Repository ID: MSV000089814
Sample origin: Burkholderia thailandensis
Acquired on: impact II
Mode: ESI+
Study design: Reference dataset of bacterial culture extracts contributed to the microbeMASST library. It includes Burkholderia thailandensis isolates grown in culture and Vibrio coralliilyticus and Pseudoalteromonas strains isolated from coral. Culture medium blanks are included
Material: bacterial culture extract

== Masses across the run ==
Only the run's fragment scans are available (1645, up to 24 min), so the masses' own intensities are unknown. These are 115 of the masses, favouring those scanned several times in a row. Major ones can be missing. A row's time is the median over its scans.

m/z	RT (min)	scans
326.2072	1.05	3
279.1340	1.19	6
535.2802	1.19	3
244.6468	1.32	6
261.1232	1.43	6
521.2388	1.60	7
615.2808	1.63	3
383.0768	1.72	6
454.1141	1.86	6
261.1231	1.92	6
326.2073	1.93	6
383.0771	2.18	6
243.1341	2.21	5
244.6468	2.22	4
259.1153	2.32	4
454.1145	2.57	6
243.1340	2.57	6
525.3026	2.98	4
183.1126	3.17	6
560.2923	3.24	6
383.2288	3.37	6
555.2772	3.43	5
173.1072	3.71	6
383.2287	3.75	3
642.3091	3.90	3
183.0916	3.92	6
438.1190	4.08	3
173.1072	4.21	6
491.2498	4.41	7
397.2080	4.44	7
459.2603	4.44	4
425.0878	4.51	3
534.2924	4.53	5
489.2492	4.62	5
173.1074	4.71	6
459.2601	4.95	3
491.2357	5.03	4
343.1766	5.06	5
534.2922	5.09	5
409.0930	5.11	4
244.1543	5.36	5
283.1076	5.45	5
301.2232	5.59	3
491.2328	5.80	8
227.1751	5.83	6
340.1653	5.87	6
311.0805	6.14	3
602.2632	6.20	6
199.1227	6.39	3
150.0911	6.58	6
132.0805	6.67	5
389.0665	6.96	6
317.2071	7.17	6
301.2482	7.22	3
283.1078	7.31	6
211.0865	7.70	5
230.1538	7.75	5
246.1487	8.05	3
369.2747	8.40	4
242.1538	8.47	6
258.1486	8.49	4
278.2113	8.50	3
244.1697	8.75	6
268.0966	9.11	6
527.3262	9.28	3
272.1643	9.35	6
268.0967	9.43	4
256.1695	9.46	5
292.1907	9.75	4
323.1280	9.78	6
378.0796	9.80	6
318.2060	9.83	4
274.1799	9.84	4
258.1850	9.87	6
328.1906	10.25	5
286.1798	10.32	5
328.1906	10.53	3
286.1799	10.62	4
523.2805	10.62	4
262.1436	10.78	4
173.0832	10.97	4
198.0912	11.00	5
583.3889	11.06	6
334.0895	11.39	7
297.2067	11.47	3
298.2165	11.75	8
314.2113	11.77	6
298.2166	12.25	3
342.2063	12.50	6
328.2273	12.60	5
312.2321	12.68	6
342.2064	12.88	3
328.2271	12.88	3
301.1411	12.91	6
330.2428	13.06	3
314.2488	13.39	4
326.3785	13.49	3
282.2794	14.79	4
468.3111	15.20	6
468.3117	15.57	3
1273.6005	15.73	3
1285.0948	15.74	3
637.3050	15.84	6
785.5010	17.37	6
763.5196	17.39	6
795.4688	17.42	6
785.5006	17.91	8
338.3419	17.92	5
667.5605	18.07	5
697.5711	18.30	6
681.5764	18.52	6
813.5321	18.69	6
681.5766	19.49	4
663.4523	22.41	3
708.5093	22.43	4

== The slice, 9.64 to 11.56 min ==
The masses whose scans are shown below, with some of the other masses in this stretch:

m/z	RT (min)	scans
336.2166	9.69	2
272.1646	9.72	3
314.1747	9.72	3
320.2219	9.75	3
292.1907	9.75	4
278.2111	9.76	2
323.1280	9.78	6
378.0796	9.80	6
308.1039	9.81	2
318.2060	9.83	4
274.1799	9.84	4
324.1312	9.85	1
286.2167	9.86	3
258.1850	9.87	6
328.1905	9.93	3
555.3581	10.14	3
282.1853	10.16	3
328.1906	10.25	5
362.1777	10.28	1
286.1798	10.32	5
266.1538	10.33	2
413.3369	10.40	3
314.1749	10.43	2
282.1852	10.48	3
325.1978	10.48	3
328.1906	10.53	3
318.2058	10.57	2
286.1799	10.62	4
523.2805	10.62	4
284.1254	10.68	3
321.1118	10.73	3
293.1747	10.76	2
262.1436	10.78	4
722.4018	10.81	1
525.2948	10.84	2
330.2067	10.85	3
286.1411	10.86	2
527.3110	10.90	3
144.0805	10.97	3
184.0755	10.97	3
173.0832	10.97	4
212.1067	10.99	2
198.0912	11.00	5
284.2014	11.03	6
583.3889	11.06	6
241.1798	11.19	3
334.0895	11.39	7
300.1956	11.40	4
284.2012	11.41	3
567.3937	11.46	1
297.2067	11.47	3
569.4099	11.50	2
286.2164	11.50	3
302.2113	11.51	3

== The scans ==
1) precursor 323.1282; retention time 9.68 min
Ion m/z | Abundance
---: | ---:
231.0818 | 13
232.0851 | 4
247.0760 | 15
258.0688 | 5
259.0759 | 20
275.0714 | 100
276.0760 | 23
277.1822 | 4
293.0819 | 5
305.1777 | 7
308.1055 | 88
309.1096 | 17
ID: Likely formula C20H18O4 ([M+H]+, ion C20H19O4+).

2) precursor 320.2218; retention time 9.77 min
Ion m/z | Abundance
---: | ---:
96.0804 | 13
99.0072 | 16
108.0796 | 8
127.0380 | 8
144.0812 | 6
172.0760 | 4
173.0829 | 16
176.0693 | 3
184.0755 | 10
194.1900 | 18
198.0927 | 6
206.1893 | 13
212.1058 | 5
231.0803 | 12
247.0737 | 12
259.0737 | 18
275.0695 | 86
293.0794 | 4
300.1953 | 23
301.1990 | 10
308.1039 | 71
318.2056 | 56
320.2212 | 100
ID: By mass alone: 144.0812 C10H10N+, 99.0072 C4H3O3+, 96.0804 C6H10N+. Formula: undetermined. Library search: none.

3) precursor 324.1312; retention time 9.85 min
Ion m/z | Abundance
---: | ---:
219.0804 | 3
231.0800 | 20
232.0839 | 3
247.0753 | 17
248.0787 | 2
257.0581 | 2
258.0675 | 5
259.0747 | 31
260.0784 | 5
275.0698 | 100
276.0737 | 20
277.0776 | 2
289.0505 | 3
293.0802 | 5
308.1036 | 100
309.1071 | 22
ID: Likely formula C20H18O4 ([M+H]+, ion C20H19O4+). Confidence 0.84. Class: Benzene and substituted derivatives. The selected precursor is its M+1 isotope peak.

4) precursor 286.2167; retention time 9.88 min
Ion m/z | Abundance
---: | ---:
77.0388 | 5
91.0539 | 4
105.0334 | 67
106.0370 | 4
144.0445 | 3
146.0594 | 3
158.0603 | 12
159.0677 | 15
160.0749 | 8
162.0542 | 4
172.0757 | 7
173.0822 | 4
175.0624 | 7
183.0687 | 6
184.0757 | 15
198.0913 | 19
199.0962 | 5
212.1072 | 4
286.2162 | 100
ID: Likely formula C19H27NO ([M+H]+, ion C19H28NO+). Confidence 0.84. Class: Quinolines and derivatives.
Annotated peaks:
  77.0388 = C6H5+
  91.0539 = C7H7+ loss of C12H21NO
  105.0334 = C7H5O+ loss of C12H23N
  144.0445 = C9H6NO+ loss of C10H22
  146.0594 = C9H8NO+ loss of C10H20
  158.0603 = C10H8NO+ loss of C9H20
  159.0677 = C10H9NO+•
  160.0749 = C10H10NO+ loss of C9H18
  172.0757 = C11H10NO+ loss of C8H18
  286.2162 = C19H28NO+ precursor
Structure candidates for C19H27NO [M+H]+, most likely first:
  2-Decyl-1H-quinolin-4-one, CCCCCCCCCCc1cc(=O)c2ccccc2[nH]1 (18%)
  none of these (82%)

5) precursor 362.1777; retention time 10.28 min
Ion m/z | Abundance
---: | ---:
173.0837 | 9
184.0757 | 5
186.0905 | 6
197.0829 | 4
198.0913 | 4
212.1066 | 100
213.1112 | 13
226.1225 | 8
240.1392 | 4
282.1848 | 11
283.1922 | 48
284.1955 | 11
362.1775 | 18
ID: Candidate ion formulas, none certain: C20H28NO3S+, score 0.23. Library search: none.

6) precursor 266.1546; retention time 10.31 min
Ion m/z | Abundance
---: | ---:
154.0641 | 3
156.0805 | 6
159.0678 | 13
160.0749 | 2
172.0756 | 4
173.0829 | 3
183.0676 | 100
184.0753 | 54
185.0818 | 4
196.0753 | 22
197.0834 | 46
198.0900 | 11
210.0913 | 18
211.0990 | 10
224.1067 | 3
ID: Neutral losses: C4H8 to 210.0913. Candidate ion formulas, none certain: C18H20NO+, score 0.68. Top candidate: [M+H]+ of C18H19NO. Under C18H20NO+: peaks explained: 210.0913 C14H12NO+, 196.0753 C13H10NO+, 184.0753 C12H10NO+, 156.0805 C11H10N+. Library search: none.

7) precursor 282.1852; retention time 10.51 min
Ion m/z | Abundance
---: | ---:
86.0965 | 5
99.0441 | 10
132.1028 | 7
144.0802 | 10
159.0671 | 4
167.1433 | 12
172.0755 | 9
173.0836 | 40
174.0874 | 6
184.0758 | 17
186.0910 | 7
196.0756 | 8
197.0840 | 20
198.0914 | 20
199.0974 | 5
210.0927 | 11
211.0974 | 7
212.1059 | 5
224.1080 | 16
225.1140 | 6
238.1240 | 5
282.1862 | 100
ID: Candidate ion formulas, none certain: C19H24NO+, score 0.78. Top candidate: [M+H]+ of C19H23NO. Under C19H24NO+: assigned product ions: 224.1080 C15H14NO+, 198.0914 C13H12NO+, 196.0756 C13H10NO+, 186.0910 C12H12NO+, 184.0758 C12H10NO+, 172.0755 C11H10NO+, 167.1433 C11H19O+, 144.0802 C10H10N+, 86.0965 C5H12N+. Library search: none.

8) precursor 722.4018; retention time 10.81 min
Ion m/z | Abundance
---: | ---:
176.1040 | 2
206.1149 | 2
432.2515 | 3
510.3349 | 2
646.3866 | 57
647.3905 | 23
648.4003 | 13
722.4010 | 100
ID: Candidate ion formulas, none certain: C38H61NO10P+, score 0.38. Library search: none.

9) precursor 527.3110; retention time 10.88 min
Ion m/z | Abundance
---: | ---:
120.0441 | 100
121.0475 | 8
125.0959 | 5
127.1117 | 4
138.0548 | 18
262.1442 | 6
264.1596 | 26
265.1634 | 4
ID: Ion formula probably C30H43N2O6+. Confidence 0.81.
Annotated peaks:
  120.0441 = C7H6NO+
  125.0959 = C8H13O+
  138.0548 = C7H8NO2+
  262.1442 = C15H20NO3+
  264.1596 = C15H22NO3+
Structure candidates for C15H21NO3 [2M+H]+, most likely first:
  N-octanoylanthranilic acid, CCCCCCCC(=O)Nc1ccccc1C(=O)O (26%)
  octanoyl 2-aminobenzoate, CCCCCCCC(=O)OC(=O)c1ccccc1N (5%)
  none of these (69%)

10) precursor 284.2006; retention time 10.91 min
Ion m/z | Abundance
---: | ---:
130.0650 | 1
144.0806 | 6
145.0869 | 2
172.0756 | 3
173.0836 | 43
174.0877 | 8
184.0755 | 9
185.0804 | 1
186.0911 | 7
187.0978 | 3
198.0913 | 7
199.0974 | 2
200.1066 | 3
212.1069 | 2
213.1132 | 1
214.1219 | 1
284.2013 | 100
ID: Tentatively 3-methyl-2-[(E)-non-2-enyl]-1H-quinolin-4-one, CCCCCCC=CCc1[nH]c2ccccc2c(=O)c1C (C19H25NO, [M+H]+). Confidence 0.62. Class: Quinolines and derivatives.
Annotated peaks:
  144.0806 = C10H10N+ loss of C9H16O
  172.0756 = C11H10NO+ loss of C8H16
  173.0836 = C11H11NO+•
  184.0755 = C12H10NO+ loss of C7H16
  186.0911 = C12H12NO+ loss of C7H14
  198.0913 = C13H12NO+ loss of C6H14
  200.1066 = C13H14NO+ loss of C6H12
  212.1069 = C14H14NO+ loss of C5H12
  284.2013 = C19H26NO+ precursor
Structure candidates for C19H25NO [M+H]+, most likely first:
  3-methyl-2-[(E)-non-2-enyl]-1H-quinolin-4-one, CCCCCCC=CCc1[nH]c2ccccc2c(=O)c1C (62%)
  2-methyl-3-[(Z)-non-2-enyl]-1H-quinolin-4-one, CCCCCCC=CCc1c(C)[nH]c2ccccc2c1=O (6%)
  none of these (32%)

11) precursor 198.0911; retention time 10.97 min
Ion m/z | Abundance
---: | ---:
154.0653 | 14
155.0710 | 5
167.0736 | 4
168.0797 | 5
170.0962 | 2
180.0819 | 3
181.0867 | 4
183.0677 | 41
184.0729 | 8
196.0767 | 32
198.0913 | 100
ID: Likely formula C13H11NO ([M+H]+, ion C13H12NO+). Confidence 0.87.
Annotated peaks:
  154.0653 = C11H8N+ loss of C2H4O
  170.0962 = C12H12N+ loss of CO
  183.0677 = C12H9NO+•
  198.0913 = C13H12NO+ precursor

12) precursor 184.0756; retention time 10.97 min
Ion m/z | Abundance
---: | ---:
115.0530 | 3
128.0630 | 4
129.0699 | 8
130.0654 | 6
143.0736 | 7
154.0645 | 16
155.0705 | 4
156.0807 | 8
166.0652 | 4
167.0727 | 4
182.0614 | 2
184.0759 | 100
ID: [M+H]+ of C12H9NO; a weak lead is Phenoxazine, c1ccc2c(c1)Nc1ccccc1O2 or something close to it. Confidence 0.51.
Annotated peaks:
  128.0630 = C10H8+•
  129.0699 = C10H9+ loss of C2HNO
  130.0654 = C9H8N+ loss of C3H2O
  143.0736 = C10H9N+•
  154.0645 = C11H8N+ loss of CH2O
  156.0807 = C11H10N+ loss of CO
  166.0652 = C12H8N+ loss of H2O
  167.0727 = C12H9N+•
  184.0759 = C12H10NO+ precursor
Structure candidates for C12H9NO [M+H]+, most likely first:
  Phenoxazine, c1ccc2c(c1)Nc1ccccc1O2 (44%)
  none of these (56%)

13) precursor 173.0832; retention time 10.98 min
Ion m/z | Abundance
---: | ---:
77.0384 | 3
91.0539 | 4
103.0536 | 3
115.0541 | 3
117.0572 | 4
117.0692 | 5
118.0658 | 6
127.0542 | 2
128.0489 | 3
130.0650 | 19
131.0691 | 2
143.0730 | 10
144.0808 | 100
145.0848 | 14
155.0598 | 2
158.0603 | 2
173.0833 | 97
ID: By mass alone: 144.0808 C10H10N+, 130.0650 C9H8N+. Often a marker: 130.0650 (indole methylene); isomers are possible. Formula: undetermined. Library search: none.

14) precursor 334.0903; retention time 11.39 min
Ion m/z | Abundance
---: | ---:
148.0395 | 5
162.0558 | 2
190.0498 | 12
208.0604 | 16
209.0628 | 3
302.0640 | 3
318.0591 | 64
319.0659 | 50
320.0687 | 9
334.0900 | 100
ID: Likely formula C20H15NO2S ([M+H]+, ion C20H16NO2S+). A better scan would help confirm this. Confidence 0.85.
Annotated peaks:
  148.0395 = C8H6NO2+ loss of C12H10S
  302.0640 = C19H12NOS+ loss of CH4O
  318.0591 = C19H12NO2S+ loss of CH4
  319.0659 = C19H13NO2S+•
  334.0900 = C20H16NO2S+ precursor

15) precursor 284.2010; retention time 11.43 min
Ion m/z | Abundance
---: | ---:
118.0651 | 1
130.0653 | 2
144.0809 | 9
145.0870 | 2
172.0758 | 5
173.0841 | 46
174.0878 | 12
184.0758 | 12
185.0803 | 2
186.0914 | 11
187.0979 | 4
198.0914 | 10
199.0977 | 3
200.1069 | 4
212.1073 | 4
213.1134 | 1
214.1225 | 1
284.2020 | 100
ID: Tentatively 3-methyl-2-[(E)-non-2-enyl]-1H-quinolin-4-one, CCCCCCC=CCc1[nH]c2ccccc2c(=O)c1C (C19H25NO, [M+H]+). Confidence 0.62. Class: Quinolines and derivatives.
Annotated peaks:
  130.0653 = C9H8N+ loss of C10H18O
  144.0809 = C10H10N+ loss of C9H16O
  172.0758 = C11H10NO+ loss of C8H16
  173.0841 = C11H11NO+•
  184.0758 = C12H10NO+ loss of C7H16
  186.0914 = C12H12NO+ loss of C7H14
  198.0914 = C13H12NO+ loss of C6H14
  200.1069 = C13H14NO+ loss of C6H12
  212.1073 = C14H14NO+ loss of C5H12
  284.2020 = C19H26NO+ precursor
Structure candidates for C19H25NO [M+H]+, most likely first:
  3-methyl-2-[(E)-non-2-enyl]-1H-quinolin-4-one, CCCCCCC=CCc1[nH]c2ccccc2c(=O)c1C (62%)
  2-methyl-3-[(Z)-non-2-enyl]-1H-quinolin-4-one, CCCCCCC=CCc1c(C)[nH]c2ccccc2c1=O (6%)
  none of these (32%)

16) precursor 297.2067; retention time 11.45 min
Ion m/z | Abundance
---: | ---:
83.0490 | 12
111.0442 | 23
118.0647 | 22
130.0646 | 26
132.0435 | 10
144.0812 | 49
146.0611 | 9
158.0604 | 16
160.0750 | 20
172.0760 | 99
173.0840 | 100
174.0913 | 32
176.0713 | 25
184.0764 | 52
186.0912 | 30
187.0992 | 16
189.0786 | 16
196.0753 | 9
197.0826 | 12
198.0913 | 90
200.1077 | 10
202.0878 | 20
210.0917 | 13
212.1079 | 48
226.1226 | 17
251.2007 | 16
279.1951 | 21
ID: Neutral losses: CH2O2 to 251.2007. By mass alone: 144.0812 C10H10N+, 130.0646 C9H8N+, 118.0647 C8H8N+, 111.0442 C6H7O2+, 83.0490 C5H7O+. Often a marker: 130.0646 (indole methylene); isomers are possible. Formula: undetermined. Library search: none.

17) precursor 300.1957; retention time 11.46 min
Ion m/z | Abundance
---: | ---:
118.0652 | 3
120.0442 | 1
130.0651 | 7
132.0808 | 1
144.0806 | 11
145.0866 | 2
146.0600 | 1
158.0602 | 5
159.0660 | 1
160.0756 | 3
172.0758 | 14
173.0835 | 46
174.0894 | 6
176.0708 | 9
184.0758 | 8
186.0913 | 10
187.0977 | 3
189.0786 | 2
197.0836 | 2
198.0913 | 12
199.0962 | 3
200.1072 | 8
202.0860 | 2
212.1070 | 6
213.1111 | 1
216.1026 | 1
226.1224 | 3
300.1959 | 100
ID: Tentatively 1-hydroxy-3-methyl-2-[(E)-non-2-enyl]quinolin-4-one, CCCCCCC=CCc1c(C)c(=O)c2ccccc2n1O (C19H25NO2, [M+H]+). Confidence 0.58. Class: Quinolines and derivatives.
Annotated peaks:
  118.0652 = C8H8N+ loss of C11H18O2
  130.0651 = C9H8N+ loss of C10H18O2
  144.0806 = C10H10N+ loss of C9H16O2
  158.0602 = C10H8NO+ loss of C9H18O
  160.0756 = C10H10NO+ loss of C9H16O
  172.0758 = C11H10NO+ loss of C8H16O
  173.0835 = C11H11NO+•
  176.0708 = C10H10NO2+ loss of C9H16
  184.0758 = C12H10NO+ loss of C7H16O
  186.0913 = C12H12NO+ loss of C7H14O
  198.0913 = C13H12NO+ loss of C6H14O
  200.1072 = C13H14NO+ loss of C6H12O
  202.0860 = C12H12NO2+ loss of C7H14
  212.1070 = C14H14NO+ loss of C5H12O
  226.1224 = C15H16NO+ loss of C4H10O
  300.1959 = C19H26NO2+ precursor
Structure candidates for C19H25NO2 [M+H]+, most likely first:
  1-hydroxy-3-methyl-2-[(E)-non-2-enyl]quinolin-4-one, CCCCCCC=CCc1c(C)c(=O)c2ccccc2n1O (58%)
  none of these (42%)

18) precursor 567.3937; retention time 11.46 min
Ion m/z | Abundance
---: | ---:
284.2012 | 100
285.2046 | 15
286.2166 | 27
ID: Ion formula probably C38H51N2O2+. Confidence 0.81.
Annotated peaks:
  284.2012 = C19H26NO+
  286.2166 = C19H28NO+

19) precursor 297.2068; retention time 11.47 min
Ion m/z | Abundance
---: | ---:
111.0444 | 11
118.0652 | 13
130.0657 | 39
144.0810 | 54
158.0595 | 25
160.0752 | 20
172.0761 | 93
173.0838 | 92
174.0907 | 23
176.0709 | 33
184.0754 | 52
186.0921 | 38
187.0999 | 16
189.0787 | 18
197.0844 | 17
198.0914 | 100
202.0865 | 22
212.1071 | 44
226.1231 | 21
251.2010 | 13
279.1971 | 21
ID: Neutral losses: H2O to 279.1971, CH2O2 to 251.2010. By mass alone: 144.0810 C10H10N+, 130.0657 C9H8N+, 118.0652 C8H8N+, 111.0444 C6H7O2+. Often a marker: 130.0657 (indole methylene); isomers are possible. Formula: undetermined. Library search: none.

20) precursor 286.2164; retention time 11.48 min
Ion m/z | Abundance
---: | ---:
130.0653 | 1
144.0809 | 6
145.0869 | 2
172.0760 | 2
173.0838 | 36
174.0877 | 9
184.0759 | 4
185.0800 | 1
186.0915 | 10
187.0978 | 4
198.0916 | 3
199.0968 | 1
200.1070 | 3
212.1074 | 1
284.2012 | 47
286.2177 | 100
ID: [M+H]+ of C19H27NO, probably HMNQ, CCCCCCCCCc1[nH]c2ccccc2c(=O)c1C.

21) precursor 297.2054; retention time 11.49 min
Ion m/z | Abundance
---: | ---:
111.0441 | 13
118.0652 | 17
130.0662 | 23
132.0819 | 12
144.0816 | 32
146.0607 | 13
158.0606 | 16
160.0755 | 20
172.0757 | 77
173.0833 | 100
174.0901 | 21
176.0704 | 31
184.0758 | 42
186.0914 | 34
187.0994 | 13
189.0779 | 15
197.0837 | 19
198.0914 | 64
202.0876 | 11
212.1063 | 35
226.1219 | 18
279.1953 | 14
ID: Neutral losses: H2O to 279.1953. By mass alone: 118.0652 C8H8N+, 111.0441 C6H7O2+. Formula: undetermined. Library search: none.

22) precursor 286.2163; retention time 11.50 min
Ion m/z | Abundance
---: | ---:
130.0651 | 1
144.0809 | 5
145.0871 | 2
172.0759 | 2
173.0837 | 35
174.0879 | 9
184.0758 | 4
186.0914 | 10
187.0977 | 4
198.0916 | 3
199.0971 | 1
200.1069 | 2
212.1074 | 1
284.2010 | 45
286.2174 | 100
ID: [M+H]+ of C19H27NO, probably HMNQ, CCCCCCCCCc1[nH]c2ccccc2c(=O)c1C.

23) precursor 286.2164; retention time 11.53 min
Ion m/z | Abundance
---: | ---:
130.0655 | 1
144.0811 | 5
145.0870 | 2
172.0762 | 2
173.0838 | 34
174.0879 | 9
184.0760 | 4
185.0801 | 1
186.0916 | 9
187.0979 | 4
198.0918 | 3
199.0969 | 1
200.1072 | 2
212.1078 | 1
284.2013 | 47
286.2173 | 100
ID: [M+H]+ of C19H27NO, probably HMNQ, CCCCCCCCCc1[nH]c2ccccc2c(=O)c1C.

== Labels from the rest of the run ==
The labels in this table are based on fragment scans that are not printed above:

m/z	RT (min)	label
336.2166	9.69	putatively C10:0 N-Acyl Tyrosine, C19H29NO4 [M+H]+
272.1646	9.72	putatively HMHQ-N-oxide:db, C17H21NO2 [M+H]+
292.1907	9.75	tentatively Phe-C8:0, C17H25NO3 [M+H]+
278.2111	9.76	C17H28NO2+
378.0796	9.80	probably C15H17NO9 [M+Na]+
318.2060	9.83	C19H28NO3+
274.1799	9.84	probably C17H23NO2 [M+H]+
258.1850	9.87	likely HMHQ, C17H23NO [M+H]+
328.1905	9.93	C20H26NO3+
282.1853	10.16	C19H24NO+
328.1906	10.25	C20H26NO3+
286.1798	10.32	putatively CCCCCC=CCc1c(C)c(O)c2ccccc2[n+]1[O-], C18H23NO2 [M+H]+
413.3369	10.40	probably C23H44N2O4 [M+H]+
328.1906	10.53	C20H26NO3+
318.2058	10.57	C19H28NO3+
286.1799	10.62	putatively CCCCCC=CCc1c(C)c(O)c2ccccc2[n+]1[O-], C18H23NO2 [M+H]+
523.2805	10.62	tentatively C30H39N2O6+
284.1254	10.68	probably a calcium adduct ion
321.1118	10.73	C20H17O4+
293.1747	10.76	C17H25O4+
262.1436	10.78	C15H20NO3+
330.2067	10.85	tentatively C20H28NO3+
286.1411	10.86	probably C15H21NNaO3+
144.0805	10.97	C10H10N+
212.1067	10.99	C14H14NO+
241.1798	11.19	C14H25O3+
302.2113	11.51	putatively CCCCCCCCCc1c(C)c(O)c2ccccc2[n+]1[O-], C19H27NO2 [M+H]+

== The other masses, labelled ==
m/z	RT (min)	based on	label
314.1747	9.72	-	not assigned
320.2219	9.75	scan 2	not assigned
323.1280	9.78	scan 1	probably C20H18O4 [M+H]+
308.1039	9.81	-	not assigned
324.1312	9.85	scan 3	perhaps an isotope peak of C20H19O4+
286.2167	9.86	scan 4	probably C19H27NO [M+H]+
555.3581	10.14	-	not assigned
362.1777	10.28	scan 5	not assigned
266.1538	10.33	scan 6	not assigned
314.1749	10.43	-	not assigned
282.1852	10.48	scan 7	not assigned
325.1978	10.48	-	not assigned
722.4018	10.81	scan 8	not assigned
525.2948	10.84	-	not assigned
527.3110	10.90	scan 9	tentatively C30H43N2O6+
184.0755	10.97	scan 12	tentatively Phenoxazine or an isomer, C12H9NO [M+H]+
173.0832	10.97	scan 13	not assigned
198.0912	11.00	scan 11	probably C13H11NO [M+H]+
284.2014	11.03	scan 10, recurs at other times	tentatively 3-methyl-2-[(E)-non-2-enyl]-1H-quinolin-4-one, C19H25NO [M+H]+ (perhaps background, or a peak's tail)
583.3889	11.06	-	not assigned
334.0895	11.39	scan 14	probably C20H15NO2S [M+H]+
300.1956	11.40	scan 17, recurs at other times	tentatively 1-hydroxy-3-methyl-2-[(E)-non-2-enyl]quinolin-4-one, C19H25NO2 [M+H]+ (perhaps background, or a peak's tail)
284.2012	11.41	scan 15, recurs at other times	tentatively 3-methyl-2-[(E)-non-2-enyl]-1H-quinolin-4-one, C19H25NO [M+H]+ (perhaps background, or a peak's tail)
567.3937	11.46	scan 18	tentatively C38H51N2O2+
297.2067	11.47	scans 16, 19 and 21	not assigned
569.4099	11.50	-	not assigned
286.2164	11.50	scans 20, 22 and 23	likely HMNQ, C19H27NO [M+H]+